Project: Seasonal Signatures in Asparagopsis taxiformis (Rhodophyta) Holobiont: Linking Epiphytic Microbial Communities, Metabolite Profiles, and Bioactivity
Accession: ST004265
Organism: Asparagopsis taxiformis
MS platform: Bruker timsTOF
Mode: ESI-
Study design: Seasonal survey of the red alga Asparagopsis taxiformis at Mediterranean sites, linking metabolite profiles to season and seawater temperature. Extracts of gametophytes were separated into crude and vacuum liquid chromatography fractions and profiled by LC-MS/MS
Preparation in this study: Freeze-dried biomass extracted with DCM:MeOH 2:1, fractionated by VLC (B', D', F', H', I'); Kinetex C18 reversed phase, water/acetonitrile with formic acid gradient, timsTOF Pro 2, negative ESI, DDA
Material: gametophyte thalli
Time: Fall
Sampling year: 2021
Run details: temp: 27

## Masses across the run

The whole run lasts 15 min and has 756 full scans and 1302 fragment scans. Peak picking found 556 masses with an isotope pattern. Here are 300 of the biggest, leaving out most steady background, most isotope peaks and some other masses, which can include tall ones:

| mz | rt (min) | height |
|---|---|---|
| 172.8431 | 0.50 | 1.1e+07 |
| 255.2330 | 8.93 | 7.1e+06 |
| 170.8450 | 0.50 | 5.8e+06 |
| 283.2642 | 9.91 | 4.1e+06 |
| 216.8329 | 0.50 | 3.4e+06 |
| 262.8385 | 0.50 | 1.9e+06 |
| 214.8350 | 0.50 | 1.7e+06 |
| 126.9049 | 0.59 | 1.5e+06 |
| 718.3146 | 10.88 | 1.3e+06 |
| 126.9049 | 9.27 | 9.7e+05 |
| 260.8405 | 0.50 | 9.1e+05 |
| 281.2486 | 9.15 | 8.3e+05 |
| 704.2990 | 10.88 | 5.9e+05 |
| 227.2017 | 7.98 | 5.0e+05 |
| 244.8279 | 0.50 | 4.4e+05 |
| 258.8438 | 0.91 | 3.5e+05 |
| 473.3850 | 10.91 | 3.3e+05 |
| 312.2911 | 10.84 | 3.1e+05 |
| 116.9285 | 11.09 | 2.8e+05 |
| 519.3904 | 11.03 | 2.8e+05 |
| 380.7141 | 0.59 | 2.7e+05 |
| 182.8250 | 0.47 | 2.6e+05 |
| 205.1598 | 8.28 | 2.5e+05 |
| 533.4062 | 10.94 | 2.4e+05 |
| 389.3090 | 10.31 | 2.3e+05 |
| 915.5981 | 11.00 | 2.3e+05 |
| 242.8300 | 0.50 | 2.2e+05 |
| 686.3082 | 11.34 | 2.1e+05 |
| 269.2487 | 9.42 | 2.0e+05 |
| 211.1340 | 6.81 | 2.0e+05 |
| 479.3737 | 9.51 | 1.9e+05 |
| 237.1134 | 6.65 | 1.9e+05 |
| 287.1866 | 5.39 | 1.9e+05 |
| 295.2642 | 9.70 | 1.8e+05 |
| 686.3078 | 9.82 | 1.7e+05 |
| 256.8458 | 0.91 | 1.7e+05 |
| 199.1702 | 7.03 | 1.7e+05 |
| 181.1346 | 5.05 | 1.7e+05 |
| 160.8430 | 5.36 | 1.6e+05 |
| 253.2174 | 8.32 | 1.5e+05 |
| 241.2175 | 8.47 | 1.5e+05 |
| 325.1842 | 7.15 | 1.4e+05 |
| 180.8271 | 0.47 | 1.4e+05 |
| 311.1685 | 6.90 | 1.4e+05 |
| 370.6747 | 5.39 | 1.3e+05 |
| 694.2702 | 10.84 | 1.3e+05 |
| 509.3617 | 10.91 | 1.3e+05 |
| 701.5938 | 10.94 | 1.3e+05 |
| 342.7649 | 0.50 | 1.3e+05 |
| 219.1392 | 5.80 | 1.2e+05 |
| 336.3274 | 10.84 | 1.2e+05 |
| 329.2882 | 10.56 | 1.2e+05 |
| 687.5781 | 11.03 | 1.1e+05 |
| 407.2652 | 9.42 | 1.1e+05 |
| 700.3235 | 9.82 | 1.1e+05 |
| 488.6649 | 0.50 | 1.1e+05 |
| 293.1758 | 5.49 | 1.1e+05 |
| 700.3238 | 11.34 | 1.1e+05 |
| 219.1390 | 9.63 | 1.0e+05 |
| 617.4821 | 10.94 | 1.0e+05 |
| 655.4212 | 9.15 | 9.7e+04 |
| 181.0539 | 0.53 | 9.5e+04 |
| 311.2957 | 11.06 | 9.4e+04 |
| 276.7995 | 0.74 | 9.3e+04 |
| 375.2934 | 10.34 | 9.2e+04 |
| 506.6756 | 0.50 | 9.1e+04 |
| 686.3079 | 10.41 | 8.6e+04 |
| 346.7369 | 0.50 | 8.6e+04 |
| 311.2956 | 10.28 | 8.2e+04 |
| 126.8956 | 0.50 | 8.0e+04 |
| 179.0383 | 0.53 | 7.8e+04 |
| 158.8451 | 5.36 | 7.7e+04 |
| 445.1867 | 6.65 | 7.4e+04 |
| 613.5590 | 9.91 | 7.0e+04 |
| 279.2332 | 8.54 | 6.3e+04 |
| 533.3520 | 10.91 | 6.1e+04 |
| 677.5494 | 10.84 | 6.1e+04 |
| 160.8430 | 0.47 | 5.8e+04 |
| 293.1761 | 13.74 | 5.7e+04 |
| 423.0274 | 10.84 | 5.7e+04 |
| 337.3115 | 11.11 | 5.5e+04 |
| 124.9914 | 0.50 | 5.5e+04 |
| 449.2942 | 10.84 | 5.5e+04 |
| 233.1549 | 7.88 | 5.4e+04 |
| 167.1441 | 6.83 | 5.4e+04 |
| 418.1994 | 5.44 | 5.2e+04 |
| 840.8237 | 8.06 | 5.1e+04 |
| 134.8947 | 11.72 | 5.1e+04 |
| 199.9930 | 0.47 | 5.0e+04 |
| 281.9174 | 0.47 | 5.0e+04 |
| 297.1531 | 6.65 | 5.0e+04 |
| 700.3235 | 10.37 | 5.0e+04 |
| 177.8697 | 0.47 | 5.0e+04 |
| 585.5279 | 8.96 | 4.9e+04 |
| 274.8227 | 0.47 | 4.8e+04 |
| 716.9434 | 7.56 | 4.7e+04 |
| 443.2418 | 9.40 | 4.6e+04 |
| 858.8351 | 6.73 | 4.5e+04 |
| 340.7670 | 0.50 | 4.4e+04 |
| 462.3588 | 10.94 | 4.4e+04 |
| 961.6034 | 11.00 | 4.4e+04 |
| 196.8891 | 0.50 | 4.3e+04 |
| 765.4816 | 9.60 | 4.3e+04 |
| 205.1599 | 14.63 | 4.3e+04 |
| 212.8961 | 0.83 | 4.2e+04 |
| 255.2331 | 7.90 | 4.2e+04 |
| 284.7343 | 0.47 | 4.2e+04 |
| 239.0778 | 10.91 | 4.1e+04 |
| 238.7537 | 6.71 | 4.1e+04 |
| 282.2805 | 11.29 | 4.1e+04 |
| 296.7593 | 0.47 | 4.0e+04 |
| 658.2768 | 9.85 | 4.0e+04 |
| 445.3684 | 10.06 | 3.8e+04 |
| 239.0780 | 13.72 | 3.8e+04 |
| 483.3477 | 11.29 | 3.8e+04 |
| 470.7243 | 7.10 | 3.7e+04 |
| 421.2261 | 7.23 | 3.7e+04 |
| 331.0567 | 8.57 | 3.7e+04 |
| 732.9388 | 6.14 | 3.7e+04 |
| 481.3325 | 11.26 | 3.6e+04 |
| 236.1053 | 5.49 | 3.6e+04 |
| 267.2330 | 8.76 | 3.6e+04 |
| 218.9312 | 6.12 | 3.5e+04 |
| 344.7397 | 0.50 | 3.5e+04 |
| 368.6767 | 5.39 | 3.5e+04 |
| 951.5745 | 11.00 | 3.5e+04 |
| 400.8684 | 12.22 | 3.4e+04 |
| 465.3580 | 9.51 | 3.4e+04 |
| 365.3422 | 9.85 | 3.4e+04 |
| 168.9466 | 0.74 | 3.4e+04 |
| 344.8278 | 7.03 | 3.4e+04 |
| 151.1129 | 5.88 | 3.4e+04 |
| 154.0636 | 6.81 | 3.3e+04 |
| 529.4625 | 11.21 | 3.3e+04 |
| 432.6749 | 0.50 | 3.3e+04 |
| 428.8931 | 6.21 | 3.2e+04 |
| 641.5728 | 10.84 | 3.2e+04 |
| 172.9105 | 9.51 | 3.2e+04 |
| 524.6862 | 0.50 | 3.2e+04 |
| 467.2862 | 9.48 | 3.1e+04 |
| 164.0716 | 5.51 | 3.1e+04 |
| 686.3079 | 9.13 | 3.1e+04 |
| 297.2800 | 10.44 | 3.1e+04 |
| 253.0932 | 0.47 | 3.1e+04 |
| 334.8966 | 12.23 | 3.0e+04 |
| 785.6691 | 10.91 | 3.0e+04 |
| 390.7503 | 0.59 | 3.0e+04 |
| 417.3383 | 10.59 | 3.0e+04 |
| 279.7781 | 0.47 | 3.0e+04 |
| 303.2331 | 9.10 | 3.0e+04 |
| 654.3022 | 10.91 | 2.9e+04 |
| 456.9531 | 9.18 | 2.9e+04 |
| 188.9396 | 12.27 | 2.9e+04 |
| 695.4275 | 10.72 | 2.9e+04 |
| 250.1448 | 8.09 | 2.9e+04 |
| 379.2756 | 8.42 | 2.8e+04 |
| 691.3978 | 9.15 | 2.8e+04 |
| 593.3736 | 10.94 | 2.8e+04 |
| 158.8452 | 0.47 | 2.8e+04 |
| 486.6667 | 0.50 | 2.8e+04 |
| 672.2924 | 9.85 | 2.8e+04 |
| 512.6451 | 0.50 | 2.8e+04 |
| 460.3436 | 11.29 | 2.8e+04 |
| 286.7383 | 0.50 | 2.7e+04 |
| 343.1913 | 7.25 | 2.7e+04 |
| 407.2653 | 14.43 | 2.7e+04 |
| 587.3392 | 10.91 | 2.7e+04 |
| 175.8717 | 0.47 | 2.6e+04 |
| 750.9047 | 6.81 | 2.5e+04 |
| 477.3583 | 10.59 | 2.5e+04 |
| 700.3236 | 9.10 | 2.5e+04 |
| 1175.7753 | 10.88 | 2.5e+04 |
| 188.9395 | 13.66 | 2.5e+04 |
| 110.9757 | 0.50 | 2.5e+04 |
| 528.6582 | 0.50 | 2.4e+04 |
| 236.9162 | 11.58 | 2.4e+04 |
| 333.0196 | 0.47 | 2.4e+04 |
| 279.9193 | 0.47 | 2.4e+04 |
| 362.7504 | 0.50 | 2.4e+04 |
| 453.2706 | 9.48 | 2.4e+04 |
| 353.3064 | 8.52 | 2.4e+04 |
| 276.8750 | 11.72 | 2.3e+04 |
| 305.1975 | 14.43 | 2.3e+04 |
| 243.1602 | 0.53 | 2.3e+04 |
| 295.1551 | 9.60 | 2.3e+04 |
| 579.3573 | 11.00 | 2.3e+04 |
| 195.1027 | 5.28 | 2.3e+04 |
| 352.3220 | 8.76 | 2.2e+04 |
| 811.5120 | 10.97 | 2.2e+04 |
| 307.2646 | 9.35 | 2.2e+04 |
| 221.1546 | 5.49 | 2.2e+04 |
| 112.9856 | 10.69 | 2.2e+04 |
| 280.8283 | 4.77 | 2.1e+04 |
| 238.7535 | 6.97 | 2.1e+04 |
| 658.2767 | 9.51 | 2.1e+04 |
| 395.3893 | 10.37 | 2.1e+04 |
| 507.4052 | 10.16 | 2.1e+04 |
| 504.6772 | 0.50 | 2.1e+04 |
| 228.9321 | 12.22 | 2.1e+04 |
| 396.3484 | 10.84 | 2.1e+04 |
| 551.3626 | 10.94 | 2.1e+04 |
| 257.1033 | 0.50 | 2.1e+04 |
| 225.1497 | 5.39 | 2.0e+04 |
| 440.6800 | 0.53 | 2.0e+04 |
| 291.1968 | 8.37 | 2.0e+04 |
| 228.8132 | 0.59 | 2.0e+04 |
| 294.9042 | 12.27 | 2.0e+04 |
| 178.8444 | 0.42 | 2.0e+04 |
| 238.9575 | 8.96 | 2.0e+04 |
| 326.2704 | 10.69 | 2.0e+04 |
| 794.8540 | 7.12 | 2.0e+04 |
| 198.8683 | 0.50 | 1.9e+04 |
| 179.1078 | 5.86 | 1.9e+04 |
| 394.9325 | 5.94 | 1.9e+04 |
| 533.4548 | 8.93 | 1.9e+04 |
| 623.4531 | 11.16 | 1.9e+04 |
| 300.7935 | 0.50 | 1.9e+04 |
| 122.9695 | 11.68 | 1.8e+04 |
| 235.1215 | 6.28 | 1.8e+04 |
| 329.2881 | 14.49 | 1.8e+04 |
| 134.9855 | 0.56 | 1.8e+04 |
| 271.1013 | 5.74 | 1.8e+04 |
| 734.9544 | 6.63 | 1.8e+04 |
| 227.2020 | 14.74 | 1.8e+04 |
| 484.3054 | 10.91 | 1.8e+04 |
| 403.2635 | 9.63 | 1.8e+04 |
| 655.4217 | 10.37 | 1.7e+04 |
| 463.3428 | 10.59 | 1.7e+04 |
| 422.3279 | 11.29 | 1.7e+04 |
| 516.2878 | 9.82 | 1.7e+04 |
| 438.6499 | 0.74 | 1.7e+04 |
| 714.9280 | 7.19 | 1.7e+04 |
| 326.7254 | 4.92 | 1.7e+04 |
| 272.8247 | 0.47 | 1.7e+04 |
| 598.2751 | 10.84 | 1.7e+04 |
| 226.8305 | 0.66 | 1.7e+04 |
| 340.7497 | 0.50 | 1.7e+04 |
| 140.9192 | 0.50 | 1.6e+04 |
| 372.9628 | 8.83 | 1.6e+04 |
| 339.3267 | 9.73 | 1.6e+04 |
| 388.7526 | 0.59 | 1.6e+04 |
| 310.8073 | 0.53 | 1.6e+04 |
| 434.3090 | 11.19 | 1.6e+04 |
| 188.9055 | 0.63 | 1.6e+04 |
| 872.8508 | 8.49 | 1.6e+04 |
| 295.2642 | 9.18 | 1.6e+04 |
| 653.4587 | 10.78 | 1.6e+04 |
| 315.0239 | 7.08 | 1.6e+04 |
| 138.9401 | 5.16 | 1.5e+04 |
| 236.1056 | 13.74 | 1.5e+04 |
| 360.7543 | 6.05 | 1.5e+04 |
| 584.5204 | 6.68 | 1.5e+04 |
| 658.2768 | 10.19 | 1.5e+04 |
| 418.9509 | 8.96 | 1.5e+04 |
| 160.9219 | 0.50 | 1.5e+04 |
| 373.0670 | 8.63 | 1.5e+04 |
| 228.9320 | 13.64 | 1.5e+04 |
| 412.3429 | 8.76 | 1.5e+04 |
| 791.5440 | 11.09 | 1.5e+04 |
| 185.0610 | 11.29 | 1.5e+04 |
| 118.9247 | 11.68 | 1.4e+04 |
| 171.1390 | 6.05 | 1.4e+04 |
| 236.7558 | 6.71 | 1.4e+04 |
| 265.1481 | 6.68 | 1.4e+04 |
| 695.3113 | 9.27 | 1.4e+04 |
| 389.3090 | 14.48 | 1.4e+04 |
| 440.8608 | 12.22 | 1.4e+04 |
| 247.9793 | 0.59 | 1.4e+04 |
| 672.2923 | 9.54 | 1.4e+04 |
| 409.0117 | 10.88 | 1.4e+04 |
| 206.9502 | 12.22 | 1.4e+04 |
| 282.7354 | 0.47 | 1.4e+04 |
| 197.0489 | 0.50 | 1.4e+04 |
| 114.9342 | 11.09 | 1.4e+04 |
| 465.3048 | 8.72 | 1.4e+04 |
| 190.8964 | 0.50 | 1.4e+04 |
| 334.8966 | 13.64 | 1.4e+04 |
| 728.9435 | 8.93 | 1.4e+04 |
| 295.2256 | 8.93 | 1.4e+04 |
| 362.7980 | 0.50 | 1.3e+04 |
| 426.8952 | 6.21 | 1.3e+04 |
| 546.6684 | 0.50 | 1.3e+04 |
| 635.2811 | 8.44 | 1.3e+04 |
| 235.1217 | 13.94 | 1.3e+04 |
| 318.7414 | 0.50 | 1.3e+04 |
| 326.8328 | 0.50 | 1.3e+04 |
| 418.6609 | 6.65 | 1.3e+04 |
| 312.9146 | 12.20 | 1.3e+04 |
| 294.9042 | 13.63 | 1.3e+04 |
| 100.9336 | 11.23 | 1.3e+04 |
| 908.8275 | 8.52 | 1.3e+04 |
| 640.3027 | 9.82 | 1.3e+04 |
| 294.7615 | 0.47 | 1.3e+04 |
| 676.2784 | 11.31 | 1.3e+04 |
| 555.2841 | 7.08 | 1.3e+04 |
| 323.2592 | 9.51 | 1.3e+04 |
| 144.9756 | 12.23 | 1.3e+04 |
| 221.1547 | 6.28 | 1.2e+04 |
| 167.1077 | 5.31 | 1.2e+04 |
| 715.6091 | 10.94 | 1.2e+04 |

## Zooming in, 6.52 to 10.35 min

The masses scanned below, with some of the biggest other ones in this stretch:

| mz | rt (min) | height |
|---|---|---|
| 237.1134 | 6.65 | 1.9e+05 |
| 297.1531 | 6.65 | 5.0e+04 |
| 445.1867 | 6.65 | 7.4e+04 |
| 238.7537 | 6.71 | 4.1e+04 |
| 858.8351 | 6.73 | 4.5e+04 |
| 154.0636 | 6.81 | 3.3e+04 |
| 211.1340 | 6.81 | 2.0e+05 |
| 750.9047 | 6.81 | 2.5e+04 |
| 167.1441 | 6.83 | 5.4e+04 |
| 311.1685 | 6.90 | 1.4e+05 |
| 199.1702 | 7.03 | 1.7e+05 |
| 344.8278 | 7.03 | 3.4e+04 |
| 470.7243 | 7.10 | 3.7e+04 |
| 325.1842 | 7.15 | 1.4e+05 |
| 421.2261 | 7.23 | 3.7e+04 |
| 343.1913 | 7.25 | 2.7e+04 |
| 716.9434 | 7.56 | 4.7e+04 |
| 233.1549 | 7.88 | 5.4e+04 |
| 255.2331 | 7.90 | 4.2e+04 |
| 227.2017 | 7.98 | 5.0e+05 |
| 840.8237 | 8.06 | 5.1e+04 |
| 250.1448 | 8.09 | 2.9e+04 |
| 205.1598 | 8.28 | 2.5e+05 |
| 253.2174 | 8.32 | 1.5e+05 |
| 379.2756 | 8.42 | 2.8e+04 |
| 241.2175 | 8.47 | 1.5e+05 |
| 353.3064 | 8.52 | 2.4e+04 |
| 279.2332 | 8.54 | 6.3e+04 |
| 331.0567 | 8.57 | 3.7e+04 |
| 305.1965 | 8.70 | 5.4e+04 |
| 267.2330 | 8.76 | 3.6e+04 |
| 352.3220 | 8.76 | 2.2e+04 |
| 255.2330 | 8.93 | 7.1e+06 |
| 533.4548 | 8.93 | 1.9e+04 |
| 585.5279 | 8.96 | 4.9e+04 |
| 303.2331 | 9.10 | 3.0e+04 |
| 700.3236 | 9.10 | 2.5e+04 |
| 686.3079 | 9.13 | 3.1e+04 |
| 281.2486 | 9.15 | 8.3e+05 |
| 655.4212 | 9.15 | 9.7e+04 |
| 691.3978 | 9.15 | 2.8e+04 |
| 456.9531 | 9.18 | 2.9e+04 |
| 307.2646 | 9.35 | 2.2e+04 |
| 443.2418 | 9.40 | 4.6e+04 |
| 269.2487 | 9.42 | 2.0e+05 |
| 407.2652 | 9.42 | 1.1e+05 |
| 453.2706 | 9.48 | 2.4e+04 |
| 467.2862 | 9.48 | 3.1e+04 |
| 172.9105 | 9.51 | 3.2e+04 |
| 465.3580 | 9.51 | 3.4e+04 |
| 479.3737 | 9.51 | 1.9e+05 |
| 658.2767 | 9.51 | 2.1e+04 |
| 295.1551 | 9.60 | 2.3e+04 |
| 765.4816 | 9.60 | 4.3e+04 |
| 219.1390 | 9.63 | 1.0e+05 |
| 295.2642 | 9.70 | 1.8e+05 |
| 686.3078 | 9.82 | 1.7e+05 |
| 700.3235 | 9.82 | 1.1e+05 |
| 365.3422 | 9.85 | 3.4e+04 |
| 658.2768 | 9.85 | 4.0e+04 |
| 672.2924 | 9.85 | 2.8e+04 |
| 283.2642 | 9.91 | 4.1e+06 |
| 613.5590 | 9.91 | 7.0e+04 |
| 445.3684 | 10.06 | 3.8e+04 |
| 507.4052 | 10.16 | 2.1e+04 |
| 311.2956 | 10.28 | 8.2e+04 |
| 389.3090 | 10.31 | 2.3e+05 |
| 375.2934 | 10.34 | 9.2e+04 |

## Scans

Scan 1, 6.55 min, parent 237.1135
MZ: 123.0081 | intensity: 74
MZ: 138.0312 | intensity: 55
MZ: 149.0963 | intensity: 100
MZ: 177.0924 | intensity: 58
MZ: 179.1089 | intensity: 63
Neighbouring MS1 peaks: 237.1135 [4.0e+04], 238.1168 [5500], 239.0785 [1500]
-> Ion formula C13H17O4-; adduct and structure open. A better scan would help confirm this. Estimated probability 0.97.
Annotated peaks:
  149.0963 C10H13O- (loss of C3H4O3)
  177.0924 C11H13O2- (loss of C2H4O2)

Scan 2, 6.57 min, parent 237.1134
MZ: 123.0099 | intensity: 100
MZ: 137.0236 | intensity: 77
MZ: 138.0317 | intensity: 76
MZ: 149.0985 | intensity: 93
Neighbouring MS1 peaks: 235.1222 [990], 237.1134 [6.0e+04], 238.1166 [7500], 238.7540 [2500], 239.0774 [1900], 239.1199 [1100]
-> Ion formula C13H17O4-; adduct and structure open. A better scan would help confirm this.

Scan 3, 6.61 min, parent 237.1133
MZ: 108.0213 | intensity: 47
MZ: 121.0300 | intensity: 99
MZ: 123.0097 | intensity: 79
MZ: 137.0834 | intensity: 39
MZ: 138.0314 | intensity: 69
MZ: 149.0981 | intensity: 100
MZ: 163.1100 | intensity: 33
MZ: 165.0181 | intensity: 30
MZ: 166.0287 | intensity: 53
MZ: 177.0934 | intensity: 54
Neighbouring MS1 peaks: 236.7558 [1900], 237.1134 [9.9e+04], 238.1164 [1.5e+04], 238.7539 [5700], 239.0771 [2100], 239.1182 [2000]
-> Ion formula C13H17O4-; adduct and structure open. A better scan would help confirm this. Estimated probability 0.97.
Annotated peaks:
  108.0213 C6H4O2-•
  121.0300 C7H5O2-
  138.0314 C7H6O3-•
  149.0981 C10H13O- (loss of C3H4O3)

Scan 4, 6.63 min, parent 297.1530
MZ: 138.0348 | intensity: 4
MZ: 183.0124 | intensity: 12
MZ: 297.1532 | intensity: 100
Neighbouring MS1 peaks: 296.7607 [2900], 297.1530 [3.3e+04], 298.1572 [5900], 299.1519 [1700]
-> Likely formula C16H26O3S ([M-H]-, ion C16H25O3S-). A better scan would help confirm this. Estimated probability 0.93.
Chance of each structure for C16H26O3S [M-H]-:
  4-decan-3-ylbenzenesulfonic acid, CCCCCCCC(CC)c1ccc(S(=O)(=O)O)cc1 (17%)
  4-decan-2-ylbenzenesulfonic acid, CCCCCCCCC(C)c1ccc(S(=O)(=O)O)cc1 (6%)
  4-decylbenzenesulfonic acid, CCCCCCCCCCc1ccc(S(=O)(=O)O)cc1 (4%)
  4-decan-5-ylbenzenesulfonic acid, CCCCCC(CCCC)c1ccc(S(=O)(=O)O)cc1 (4%)
  C10-LAS, CCCCCCC(CCC)c1ccc(S(=O)(=O)O)cc1 (3%)
  not listed (66%)
Annotated peaks:
  183.0124 C8H7O3S-
  297.1532 precursor

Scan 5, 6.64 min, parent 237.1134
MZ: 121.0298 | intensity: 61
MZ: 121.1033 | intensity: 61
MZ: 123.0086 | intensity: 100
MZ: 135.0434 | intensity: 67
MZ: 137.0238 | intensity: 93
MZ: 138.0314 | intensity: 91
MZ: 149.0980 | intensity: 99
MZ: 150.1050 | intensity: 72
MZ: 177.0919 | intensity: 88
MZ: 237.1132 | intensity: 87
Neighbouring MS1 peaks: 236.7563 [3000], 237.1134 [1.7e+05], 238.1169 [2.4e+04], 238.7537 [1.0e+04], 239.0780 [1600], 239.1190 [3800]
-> Ion formula C13H17O4-; adduct and structure open. Estimated probability 0.99.
Annotated peaks:
  121.0298 C7H5O2-
  121.1033 C9H13-
  137.0238 C7H5O3-
  138.0314 C7H6O3-•
  149.0980 C10H13O- (loss of C3H4O3)
  150.1050 C10H14O-•
  177.0919 C11H13O2- (loss of C2H4O2)
  237.1132 precursor

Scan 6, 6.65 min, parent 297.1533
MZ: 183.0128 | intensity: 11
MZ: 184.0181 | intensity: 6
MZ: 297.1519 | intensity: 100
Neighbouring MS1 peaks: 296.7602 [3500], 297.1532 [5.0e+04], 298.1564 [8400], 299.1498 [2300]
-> Likely formula C16H26O3S ([M-H]-, ion C16H25O3S-). Estimated probability 1.00. Likely class: Benzene and substituted derivatives.
Chance of each structure for C16H26O3S [M-H]-:
  4-decan-2-ylbenzenesulfonic acid, CCCCCCCCC(C)c1ccc(S(=O)(=O)O)cc1 (18%)
  4-decan-3-ylbenzenesulfonic acid, CCCCCCCC(CC)c1ccc(S(=O)(=O)O)cc1 (7%)
  C10-LAS, CCCCCCC(CCC)c1ccc(S(=O)(=O)O)cc1 (5%)
  4-decan-5-ylbenzenesulfonic acid, CCCCCC(CCCC)c1ccc(S(=O)(=O)O)cc1 (3%)
  not listed (67%)
Annotated peaks:
  183.0128 C8H7O3S-
  297.1519 precursor

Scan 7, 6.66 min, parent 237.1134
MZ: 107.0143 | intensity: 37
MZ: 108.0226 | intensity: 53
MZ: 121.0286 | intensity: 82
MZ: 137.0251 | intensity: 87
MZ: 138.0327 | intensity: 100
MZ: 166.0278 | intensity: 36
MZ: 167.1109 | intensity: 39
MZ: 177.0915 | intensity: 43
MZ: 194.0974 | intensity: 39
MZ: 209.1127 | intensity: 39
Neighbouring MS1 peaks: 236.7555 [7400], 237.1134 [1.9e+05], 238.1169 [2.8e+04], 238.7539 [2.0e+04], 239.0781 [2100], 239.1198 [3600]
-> Ion formula probably C13H17O4-. A better scan would help confirm this. Estimated probability 0.80.
Annotated peaks:
  108.0226 C6H4O2-•
  121.0286 C7H5O2-
  137.0251 C7H5O3-
  138.0327 C7H6O3-•
  166.0278 C8H6O4-•
  177.0915 C11H13O2- (loss of C2H4O2)

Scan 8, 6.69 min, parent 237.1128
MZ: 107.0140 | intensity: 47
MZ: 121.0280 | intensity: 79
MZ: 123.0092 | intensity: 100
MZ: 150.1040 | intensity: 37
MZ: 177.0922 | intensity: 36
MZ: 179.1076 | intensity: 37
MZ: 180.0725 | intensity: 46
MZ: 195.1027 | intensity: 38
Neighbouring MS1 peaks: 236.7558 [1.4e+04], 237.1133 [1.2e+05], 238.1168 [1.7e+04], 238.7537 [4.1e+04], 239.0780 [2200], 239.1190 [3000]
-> Ion formula probably C13H17O4-. Estimated probability 0.82.
Annotated peaks:
  177.0922 C11H13O2- (loss of C2H4O2)
  179.1076 C11H15O2- (loss of C2H2O2)
  195.1027 C11H15O3- (loss of C2H2O)

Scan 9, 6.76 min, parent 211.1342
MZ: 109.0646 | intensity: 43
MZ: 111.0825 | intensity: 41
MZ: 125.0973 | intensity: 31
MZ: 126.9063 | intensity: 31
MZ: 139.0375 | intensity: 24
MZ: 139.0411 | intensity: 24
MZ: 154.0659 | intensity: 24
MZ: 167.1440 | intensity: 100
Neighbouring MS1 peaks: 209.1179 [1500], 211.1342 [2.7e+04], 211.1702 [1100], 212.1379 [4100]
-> Likely formula C12H20O3 ([M-H]-, ion C12H19O3-). A better scan would help confirm this. Estimated probability 0.70.
Chance of each structure for C12H20O3 [M-H]-:
  Dihydrojasmonic Acid, CCCCCC1C(=O)CCC1CC(=O)O (13%)
  2-[2-(2,2-dimethylpropyl)-3-oxocyclopentyl]acetic acid, CC(C)(C)CC1C(=O)CCC1CC(=O)O (3%)
  not listed (84%)
Annotated peaks:
  111.0825 C7H11O-
  125.0973 C8H13O- (loss of C4H6O2)
  139.0411 C7H7O3- (loss of C5H12)
  167.1440 C11H19O- (loss of CO2)

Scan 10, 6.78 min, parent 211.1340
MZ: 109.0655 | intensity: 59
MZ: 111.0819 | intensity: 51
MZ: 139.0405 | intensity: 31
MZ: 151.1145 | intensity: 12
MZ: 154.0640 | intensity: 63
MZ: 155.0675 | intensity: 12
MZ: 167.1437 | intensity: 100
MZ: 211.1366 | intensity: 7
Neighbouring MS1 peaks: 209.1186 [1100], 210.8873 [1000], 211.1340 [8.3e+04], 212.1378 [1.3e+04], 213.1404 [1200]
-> Ion formula C12H19O3-; adduct and structure open. Estimated probability 1.00.
Annotated peaks:
  109.0655 C7H9O-
  111.0819 C7H11O-
  139.0405 C7H7O3- (loss of C5H12)
  154.0640 C8H10O3-•
  167.1437 C11H19O- (loss of CO2)
  211.1366 precursor

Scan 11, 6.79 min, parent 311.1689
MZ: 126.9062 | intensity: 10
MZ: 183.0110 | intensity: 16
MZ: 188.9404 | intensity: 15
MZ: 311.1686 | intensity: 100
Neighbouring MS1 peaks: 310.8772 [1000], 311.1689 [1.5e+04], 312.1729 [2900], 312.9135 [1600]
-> Ion formula C17H27O3S-; adduct and structure open. A better scan would help confirm this.

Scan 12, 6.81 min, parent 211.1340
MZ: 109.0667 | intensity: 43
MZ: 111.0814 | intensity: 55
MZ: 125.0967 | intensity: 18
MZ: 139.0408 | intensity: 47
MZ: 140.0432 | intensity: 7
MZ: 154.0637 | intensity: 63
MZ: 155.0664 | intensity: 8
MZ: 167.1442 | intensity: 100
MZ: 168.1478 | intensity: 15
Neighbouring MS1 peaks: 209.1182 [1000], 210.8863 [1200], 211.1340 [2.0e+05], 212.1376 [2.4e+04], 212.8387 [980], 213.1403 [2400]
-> Likely formula C12H20O3 ([M-H]-, ion C12H19O3-). Estimated probability 0.98.
Chance of each structure for C12H20O3 [M-H]-:
  2-tert-butyl-5,5-dimethyl-4-oxohex-2-enoic acid, CC(C)(C)C(=O)C=C(C(=O)O)C(C)(C)C (6%)
  3,3-bis(2-methylpropyl)oxolane-2,5-dione, CC(C)CC1(CC(C)C)CC(=O)OC1=O (6%)
  3,5-ditert-butyl-5-hydroxyfuran-2-one, CC(C)(C)C1=CC(O)(C(C)(C)C)OC1=O (6%)
  3,4-ditert-butyloxolane-2,5-dione, CC(C)(C)C1C(=O)OC(=O)C1C(C)(C)C (3%)
  not listed (79%)
Annotated peaks:
  109.0667 C7H9O-
  111.0814 C7H11O-
  125.0967 C8H13O- (loss of C4H6O2)
  139.0408 C7H7O3- (loss of C5H12)
  154.0637 C8H10O3-•
  167.1442 C11H19O- (loss of CO2)

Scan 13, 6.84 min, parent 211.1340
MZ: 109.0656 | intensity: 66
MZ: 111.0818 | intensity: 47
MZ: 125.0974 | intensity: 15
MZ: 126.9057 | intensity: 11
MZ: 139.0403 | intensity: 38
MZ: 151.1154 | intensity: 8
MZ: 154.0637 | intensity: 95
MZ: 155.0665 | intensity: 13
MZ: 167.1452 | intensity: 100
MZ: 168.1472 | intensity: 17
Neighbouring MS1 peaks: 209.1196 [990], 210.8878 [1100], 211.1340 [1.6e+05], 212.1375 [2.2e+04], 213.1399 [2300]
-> Likely formula C12H20O3 ([M-H]-, ion C12H19O3-). Estimated probability 0.98.
Chance of each structure for C12H20O3 [M-H]-:
  2-tert-butyl-5,5-dimethyl-4-oxohex-2-enoic acid, CC(C)(C)C(=O)C=C(C(=O)O)C(C)(C)C (6%)
  3,3-bis(2-methylpropyl)oxolane-2,5-dione, CC(C)CC1(CC(C)C)CC(=O)OC1=O (6%)
  3,5-ditert-butyl-5-hydroxyfuran-2-one, CC(C)(C)C1=CC(O)(C(C)(C)C)OC1=O (6%)
  3,4-ditert-butyloxolane-2,5-dione, CC(C)(C)C1C(=O)OC(=O)C1C(C)(C)C (3%)
  not listed (79%)
Annotated peaks:
  109.0656 C7H9O-
  111.0818 C7H11O-
  125.0974 C8H13O- (loss of C4H6O2)
  139.0403 C7H7O3- (loss of C5H12)
  154.0637 C8H10O3-•
  167.1452 C11H19O- (loss of CO2)

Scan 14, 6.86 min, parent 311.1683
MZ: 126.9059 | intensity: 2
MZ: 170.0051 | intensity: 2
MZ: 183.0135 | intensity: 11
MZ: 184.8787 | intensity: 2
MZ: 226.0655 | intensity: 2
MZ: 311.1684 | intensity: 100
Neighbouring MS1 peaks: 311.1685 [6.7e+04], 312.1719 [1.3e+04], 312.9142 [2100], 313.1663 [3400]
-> Ion formula probably C17H27O3S-. A better scan would help confirm this.

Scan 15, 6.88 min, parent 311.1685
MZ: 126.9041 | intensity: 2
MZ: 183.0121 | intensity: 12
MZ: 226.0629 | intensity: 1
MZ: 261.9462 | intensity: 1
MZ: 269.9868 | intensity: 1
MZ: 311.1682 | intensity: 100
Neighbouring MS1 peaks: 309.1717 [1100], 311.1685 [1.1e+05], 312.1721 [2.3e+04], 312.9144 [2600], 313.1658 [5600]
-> Likely formula C17H28O3S ([M-H]-, ion C17H27O3S-). Estimated probability 0.95. Likely class: Benzene and substituted derivatives.
Chance of each structure for C17H28O3S [M-H]-:
  C11-LAS, CCCCCCC(CCCC)c1ccc(S(=O)(=O)O)cc1 (22%)
  not listed (78%)
Annotated peaks:
  183.0121 C8H7O3S-
  311.1682 precursor

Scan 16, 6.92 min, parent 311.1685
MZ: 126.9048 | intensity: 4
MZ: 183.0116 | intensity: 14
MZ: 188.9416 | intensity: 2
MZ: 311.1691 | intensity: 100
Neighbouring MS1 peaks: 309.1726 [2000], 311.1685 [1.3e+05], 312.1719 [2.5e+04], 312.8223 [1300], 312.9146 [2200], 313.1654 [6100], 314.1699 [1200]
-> Likely formula C17H28O3S ([M-H]-, ion C17H27O3S-). Estimated probability 0.96. Likely class: Benzene and substituted derivatives.
Chance of each structure for C17H28O3S [M-H]-:
  4-undecan-3-ylbenzenesulfonic acid, CCCCCCCCC(CC)c1ccc(S(=O)(=O)O)cc1 (12%)
  4-undecylbenzenesulfonic acid, CCCCCCCCCCCc1ccc(S(=O)(=O)O)cc1 (6%)
  C11-LAS, CCCCCCC(CCCC)c1ccc(S(=O)(=O)O)cc1 (5%)
  4-undecan-6-ylbenzenesulfonic acid, CCCCCC(CCCCC)c1ccc(S(=O)(=O)O)cc1 (3%)
  4-undecan-4-ylbenzenesulfonic acid, CCCCCCCC(CCC)c1ccc(S(=O)(=O)O)cc1 (in silico) (3%)
  not listed (71%)
Annotated peaks:
  183.0116 C8H7O3S-
  311.1691 precursor

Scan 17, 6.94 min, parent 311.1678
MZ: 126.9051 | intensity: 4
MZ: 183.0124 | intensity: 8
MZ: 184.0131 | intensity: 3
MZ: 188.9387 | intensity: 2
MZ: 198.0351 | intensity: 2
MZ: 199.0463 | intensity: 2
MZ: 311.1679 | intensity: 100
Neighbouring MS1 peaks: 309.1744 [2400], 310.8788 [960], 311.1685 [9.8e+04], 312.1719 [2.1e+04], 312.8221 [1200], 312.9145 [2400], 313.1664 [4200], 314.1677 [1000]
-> Ion formula C17H27O3S-; adduct and structure open. A better scan would help confirm this.

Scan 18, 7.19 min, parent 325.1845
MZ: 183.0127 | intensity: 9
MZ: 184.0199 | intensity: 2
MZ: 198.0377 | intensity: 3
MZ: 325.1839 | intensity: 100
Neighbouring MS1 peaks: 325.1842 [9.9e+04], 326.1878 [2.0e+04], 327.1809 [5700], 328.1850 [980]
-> Likely formula C18H30O3S ([M-H]-, ion C18H29O3S-). Estimated probability 0.98. Likely class: Benzene and substituted derivatives.
Chance of each structure for C18H30O3S [M-H]-:
  4-dodecan-2-ylbenzenesulfonic acid, CCCCCCCCCCC(C)c1ccc(S(=O)(=O)O)cc1 (18%)
  4-dodecan-3-ylbenzenesulfonic acid, CCCCCCCCCC(CC)c1ccc(S(=O)(=O)O)cc1 (12%)
  4-dodecan-4-ylbenzenesulfonic acid, CCCCCCCCC(CCC)c1ccc(S(=O)(=O)O)cc1 (5%)
  4-dodecan-5-ylbenzenesulfonic acid, CCCCCCCC(CCCC)c1ccc(S(=O)(=O)O)cc1 (3%)
  not listed (62%)
Annotated peaks:
  183.0127 C8H7O3S-
  184.0199 C8H8O3S-•
  325.1839 precursor

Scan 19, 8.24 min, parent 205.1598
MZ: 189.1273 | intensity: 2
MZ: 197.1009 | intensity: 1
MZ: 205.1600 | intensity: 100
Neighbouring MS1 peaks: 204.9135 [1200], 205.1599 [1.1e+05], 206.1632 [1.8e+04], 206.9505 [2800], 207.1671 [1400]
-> Ion formula C14H21O-; adduct and structure open. A better scan would help confirm this.

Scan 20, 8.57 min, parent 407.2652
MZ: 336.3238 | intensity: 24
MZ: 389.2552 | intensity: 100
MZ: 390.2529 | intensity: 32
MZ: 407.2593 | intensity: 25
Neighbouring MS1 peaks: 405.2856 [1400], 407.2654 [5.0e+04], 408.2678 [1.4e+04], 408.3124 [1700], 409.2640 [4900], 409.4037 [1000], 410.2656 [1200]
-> Ion formula probably C20H39O8-. A better scan would help confirm this. Estimated probability 0.79.
Annotated peaks:
  389.2552 C20H37O7- (loss of H2O)

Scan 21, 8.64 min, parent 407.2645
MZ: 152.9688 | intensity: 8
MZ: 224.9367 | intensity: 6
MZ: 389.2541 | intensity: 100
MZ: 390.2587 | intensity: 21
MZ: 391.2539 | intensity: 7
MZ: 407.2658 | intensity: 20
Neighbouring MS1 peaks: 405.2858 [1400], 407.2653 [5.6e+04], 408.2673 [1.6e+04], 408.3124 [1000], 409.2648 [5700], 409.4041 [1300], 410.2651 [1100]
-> Ion formula probably C20H39O8-. A better scan would help confirm this. Estimated probability 0.79.
Annotated peaks:
  389.2541 C20H37O7- (loss of H2O)
  407.2658 precursor

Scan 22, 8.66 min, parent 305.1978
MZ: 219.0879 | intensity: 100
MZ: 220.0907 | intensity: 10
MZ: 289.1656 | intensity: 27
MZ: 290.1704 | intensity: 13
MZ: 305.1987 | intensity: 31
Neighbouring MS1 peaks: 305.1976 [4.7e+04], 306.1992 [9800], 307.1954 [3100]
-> Ion formula probably C15H29O6-. A better scan would help confirm this. Estimated probability 0.79.
Annotated peaks:
  219.0879 C9H15O6- (loss of C6H14)
  289.1656 C14H25O6- (loss of CH4)
  305.1987 precursor

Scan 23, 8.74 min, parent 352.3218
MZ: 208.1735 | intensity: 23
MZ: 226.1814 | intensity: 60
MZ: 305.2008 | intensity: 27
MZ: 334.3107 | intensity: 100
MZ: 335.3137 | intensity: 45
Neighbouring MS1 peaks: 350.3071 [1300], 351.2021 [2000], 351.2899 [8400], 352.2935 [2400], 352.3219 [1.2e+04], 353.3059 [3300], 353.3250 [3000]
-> Likely formula C22H43NO2 ([M-H]-, ion C22H42NO2-). Estimated probability 0.88.
Annotated peaks:
  226.1814 C13H24NO2-
  334.3107 C22H40NO- (loss of H2O)

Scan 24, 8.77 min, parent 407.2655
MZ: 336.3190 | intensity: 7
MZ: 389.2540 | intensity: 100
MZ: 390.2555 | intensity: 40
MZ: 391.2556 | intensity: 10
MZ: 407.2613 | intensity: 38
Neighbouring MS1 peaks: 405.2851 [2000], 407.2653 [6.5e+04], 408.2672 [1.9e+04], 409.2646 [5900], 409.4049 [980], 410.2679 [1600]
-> Ion formula probably C20H39O8-. A better scan would help confirm this. Estimated probability 0.82.
Annotated peaks:
  389.2540 C20H37O7- (loss of H2O)
  407.2613 precursor

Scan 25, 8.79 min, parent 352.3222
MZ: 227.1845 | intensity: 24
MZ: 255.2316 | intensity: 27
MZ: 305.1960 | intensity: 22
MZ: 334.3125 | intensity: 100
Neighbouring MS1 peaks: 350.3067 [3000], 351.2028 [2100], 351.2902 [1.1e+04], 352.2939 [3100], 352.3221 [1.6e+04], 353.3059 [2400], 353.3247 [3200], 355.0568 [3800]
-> Likely formula C22H43NO2 ([M-H]-, ion C22H42NO2-). Estimated probability 0.89.
Chance of each structure for C22H43NO2 [M-H]-:
  4-[[(Z)-octadec-9-enyl]amino]butanoic acid, CCCCCCCCC=CCCCCCCCCNCCCC(=O)O (10%)
  22-aminodocos-13-enoic acid, NCCCCCCCCC=CCCCCCCCCCCCC(=O)O (6%)
  NCC1(CC(=O)O)CCCCCCCCCCCCCCCCCC1 (in silico) (3%)
  not listed (81%)
Annotated peaks:
  334.3125 C22H40NO- (loss of H2O)

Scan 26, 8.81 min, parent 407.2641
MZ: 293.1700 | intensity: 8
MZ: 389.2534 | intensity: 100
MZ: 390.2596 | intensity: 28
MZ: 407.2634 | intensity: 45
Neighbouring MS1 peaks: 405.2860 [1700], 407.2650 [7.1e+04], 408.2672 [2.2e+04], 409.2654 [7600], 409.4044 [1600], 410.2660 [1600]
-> Ion formula probably C20H39O8-. A better scan would help confirm this. Estimated probability 0.82.
Annotated peaks:
  389.2534 C20H37O7- (loss of H2O)
  407.2634 precursor

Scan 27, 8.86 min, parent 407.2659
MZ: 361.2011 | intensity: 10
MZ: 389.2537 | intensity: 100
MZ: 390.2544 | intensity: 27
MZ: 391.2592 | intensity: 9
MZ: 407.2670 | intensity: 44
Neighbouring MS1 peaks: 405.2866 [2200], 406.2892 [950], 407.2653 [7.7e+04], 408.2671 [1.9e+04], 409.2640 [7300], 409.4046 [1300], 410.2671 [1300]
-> Ion formula probably C20H39O8-. A better scan would help confirm this. Estimated probability 0.79.
Annotated peaks:
  389.2537 C20H37O7- (loss of H2O)
  407.2670 precursor

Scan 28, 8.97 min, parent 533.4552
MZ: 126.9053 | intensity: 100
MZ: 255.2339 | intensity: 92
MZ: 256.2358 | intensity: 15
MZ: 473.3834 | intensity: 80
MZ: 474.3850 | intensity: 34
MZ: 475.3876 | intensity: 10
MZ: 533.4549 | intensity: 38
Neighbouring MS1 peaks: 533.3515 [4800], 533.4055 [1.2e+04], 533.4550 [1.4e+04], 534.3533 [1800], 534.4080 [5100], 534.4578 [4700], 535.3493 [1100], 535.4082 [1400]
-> Ion formula C32H62NaO4-; adduct and structure open. Another ion of the same compound would help confirm this. Much of the strong signal is not assigned to this ion. The spectrum may be mixed.

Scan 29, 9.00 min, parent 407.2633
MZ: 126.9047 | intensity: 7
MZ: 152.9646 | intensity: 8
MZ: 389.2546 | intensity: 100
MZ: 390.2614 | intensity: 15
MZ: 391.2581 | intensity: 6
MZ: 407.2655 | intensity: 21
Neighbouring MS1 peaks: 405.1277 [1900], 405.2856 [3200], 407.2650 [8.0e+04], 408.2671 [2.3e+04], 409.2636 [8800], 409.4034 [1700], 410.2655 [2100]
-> Ion formula probably C20H39O8-. A better scan would help confirm this. Estimated probability 0.79.
Annotated peaks:
  389.2546 C20H37O7- (loss of H2O)
  407.2655 precursor

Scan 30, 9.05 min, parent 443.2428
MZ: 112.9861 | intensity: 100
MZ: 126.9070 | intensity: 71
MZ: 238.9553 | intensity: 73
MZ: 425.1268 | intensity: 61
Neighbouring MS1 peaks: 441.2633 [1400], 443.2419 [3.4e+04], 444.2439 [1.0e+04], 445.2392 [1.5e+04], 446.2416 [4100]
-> This mass peaks at the same time as that of scan 20, and together they fit one molecule, C20H40O8, as [M-H]- there and [M+Cl]- here. The ion is then C20H40ClO8-.

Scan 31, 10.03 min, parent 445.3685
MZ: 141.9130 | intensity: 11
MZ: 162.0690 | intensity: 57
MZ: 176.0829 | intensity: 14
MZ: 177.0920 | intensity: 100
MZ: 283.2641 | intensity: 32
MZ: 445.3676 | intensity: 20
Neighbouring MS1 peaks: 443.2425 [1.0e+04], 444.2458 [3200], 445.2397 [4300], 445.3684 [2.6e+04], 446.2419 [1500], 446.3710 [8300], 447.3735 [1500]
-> Likely Tocopherylquinone, CC1=C(C)C(=O)C(CCC(C)(O)CCCC(C)CCCC(C)CCCC(C)C)=C(C)C1=O or a close isomer (C29H50O3, [M-H]-). Estimated probability 0.70. Likely class: Prenol lipids.
Annotated peaks:
  162.0690 C10H10O2-•
  177.0920 C11H13O2-
  283.2641 C18H35O2-
  445.3676 precursor

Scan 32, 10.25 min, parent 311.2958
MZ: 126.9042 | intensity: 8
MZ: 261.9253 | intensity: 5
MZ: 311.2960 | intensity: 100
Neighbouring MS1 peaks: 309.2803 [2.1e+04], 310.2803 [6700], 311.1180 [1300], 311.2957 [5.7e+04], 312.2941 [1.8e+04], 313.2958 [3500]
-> Ion formula C20H39O2-; adduct and structure open. A better scan would help confirm this.

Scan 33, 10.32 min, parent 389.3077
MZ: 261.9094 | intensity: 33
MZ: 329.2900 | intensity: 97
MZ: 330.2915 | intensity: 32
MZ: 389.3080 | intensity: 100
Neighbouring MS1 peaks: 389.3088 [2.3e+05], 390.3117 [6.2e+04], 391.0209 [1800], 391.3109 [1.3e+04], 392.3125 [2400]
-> Ion formula C25H41O3-; adduct and structure open. A better scan would help confirm this.

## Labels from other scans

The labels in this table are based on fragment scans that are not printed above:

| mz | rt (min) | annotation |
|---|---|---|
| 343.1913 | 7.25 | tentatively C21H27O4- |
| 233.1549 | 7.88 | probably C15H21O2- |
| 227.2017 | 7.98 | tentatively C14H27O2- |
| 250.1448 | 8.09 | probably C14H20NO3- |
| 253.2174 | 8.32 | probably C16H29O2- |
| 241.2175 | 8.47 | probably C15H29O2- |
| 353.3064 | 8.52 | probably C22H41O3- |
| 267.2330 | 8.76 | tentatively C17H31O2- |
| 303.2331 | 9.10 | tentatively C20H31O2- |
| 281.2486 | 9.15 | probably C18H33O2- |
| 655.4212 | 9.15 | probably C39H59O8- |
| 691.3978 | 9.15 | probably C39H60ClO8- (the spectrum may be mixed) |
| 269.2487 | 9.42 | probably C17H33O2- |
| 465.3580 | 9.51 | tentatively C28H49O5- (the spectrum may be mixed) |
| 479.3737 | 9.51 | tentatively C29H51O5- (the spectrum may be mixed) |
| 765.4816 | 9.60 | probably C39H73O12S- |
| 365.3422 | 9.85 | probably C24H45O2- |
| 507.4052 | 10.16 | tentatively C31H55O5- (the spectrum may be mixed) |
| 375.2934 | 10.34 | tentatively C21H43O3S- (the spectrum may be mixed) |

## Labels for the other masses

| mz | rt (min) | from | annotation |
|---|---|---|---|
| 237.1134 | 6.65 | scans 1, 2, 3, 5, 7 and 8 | probably C13H17O4- |
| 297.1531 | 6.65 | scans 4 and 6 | probably C16H26O3S [M-H]- |
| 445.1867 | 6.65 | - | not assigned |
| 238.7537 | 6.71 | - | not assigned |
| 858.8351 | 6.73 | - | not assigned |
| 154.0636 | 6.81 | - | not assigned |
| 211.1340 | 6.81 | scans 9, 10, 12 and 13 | probably C12H20O3 [M-H]- |
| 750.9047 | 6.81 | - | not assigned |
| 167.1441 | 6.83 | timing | probably an in-source fragment of the molecule that gives 211.1340 (C12H20O3) |
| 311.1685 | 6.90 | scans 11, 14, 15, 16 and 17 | probably C17H28O3S [M-H]- |
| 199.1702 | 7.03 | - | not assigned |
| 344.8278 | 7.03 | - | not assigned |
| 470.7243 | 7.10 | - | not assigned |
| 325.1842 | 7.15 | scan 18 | probably C18H30O3S [M-H]- |
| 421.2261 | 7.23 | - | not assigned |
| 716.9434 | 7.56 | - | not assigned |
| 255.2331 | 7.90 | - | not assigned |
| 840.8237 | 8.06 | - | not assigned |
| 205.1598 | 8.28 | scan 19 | probably C14H21O- |
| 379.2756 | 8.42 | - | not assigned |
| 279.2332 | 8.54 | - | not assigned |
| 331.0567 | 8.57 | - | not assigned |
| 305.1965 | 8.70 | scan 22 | tentatively C15H29O6- |
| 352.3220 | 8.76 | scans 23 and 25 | probably C22H43NO2 [M-H]- |
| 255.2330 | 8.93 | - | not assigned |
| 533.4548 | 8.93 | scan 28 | probably C32H62NaO4- (the spectrum may be mixed) |
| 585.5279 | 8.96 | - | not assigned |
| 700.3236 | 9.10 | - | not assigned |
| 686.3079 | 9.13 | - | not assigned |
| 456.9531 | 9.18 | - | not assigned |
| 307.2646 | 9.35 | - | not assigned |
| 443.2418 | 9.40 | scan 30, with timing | probably [M+Cl]- of the molecule that gives 407.2652 (tentatively C20H40O8) |
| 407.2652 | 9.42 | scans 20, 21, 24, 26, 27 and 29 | tentatively C20H39O8-, which with 453.2706 and 443.2418 fits [M-H]- of C20H40O8 |
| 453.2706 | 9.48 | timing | probably [M+HCOO]- of the molecule that gives 407.2652 (tentatively C20H40O8) |
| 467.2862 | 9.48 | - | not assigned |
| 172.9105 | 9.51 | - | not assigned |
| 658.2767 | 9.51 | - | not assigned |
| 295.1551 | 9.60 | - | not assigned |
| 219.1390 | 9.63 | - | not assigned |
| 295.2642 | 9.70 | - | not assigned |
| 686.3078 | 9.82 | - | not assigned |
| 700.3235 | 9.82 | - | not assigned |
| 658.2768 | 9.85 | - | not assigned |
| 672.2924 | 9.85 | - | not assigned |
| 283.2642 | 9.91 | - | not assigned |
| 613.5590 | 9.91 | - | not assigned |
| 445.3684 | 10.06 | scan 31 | likely Tocopherylquinone or an isomer, C29H50O3 [M-H]- |
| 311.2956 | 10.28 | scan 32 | probably C20H39O2- |
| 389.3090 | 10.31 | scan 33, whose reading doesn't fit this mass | not assigned |

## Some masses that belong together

- At 6.81 min, 2 masses probably come from one molecule, C12H20O3: 211.1340 [M-H]- and 167.1441 fragment.
- At 9.42 min, 3 masses probably come from one molecule, C20H40O8: 407.2652 [M-H]-, 453.2706 [M+HCOO]- and 443.2418 [M+Cl]-.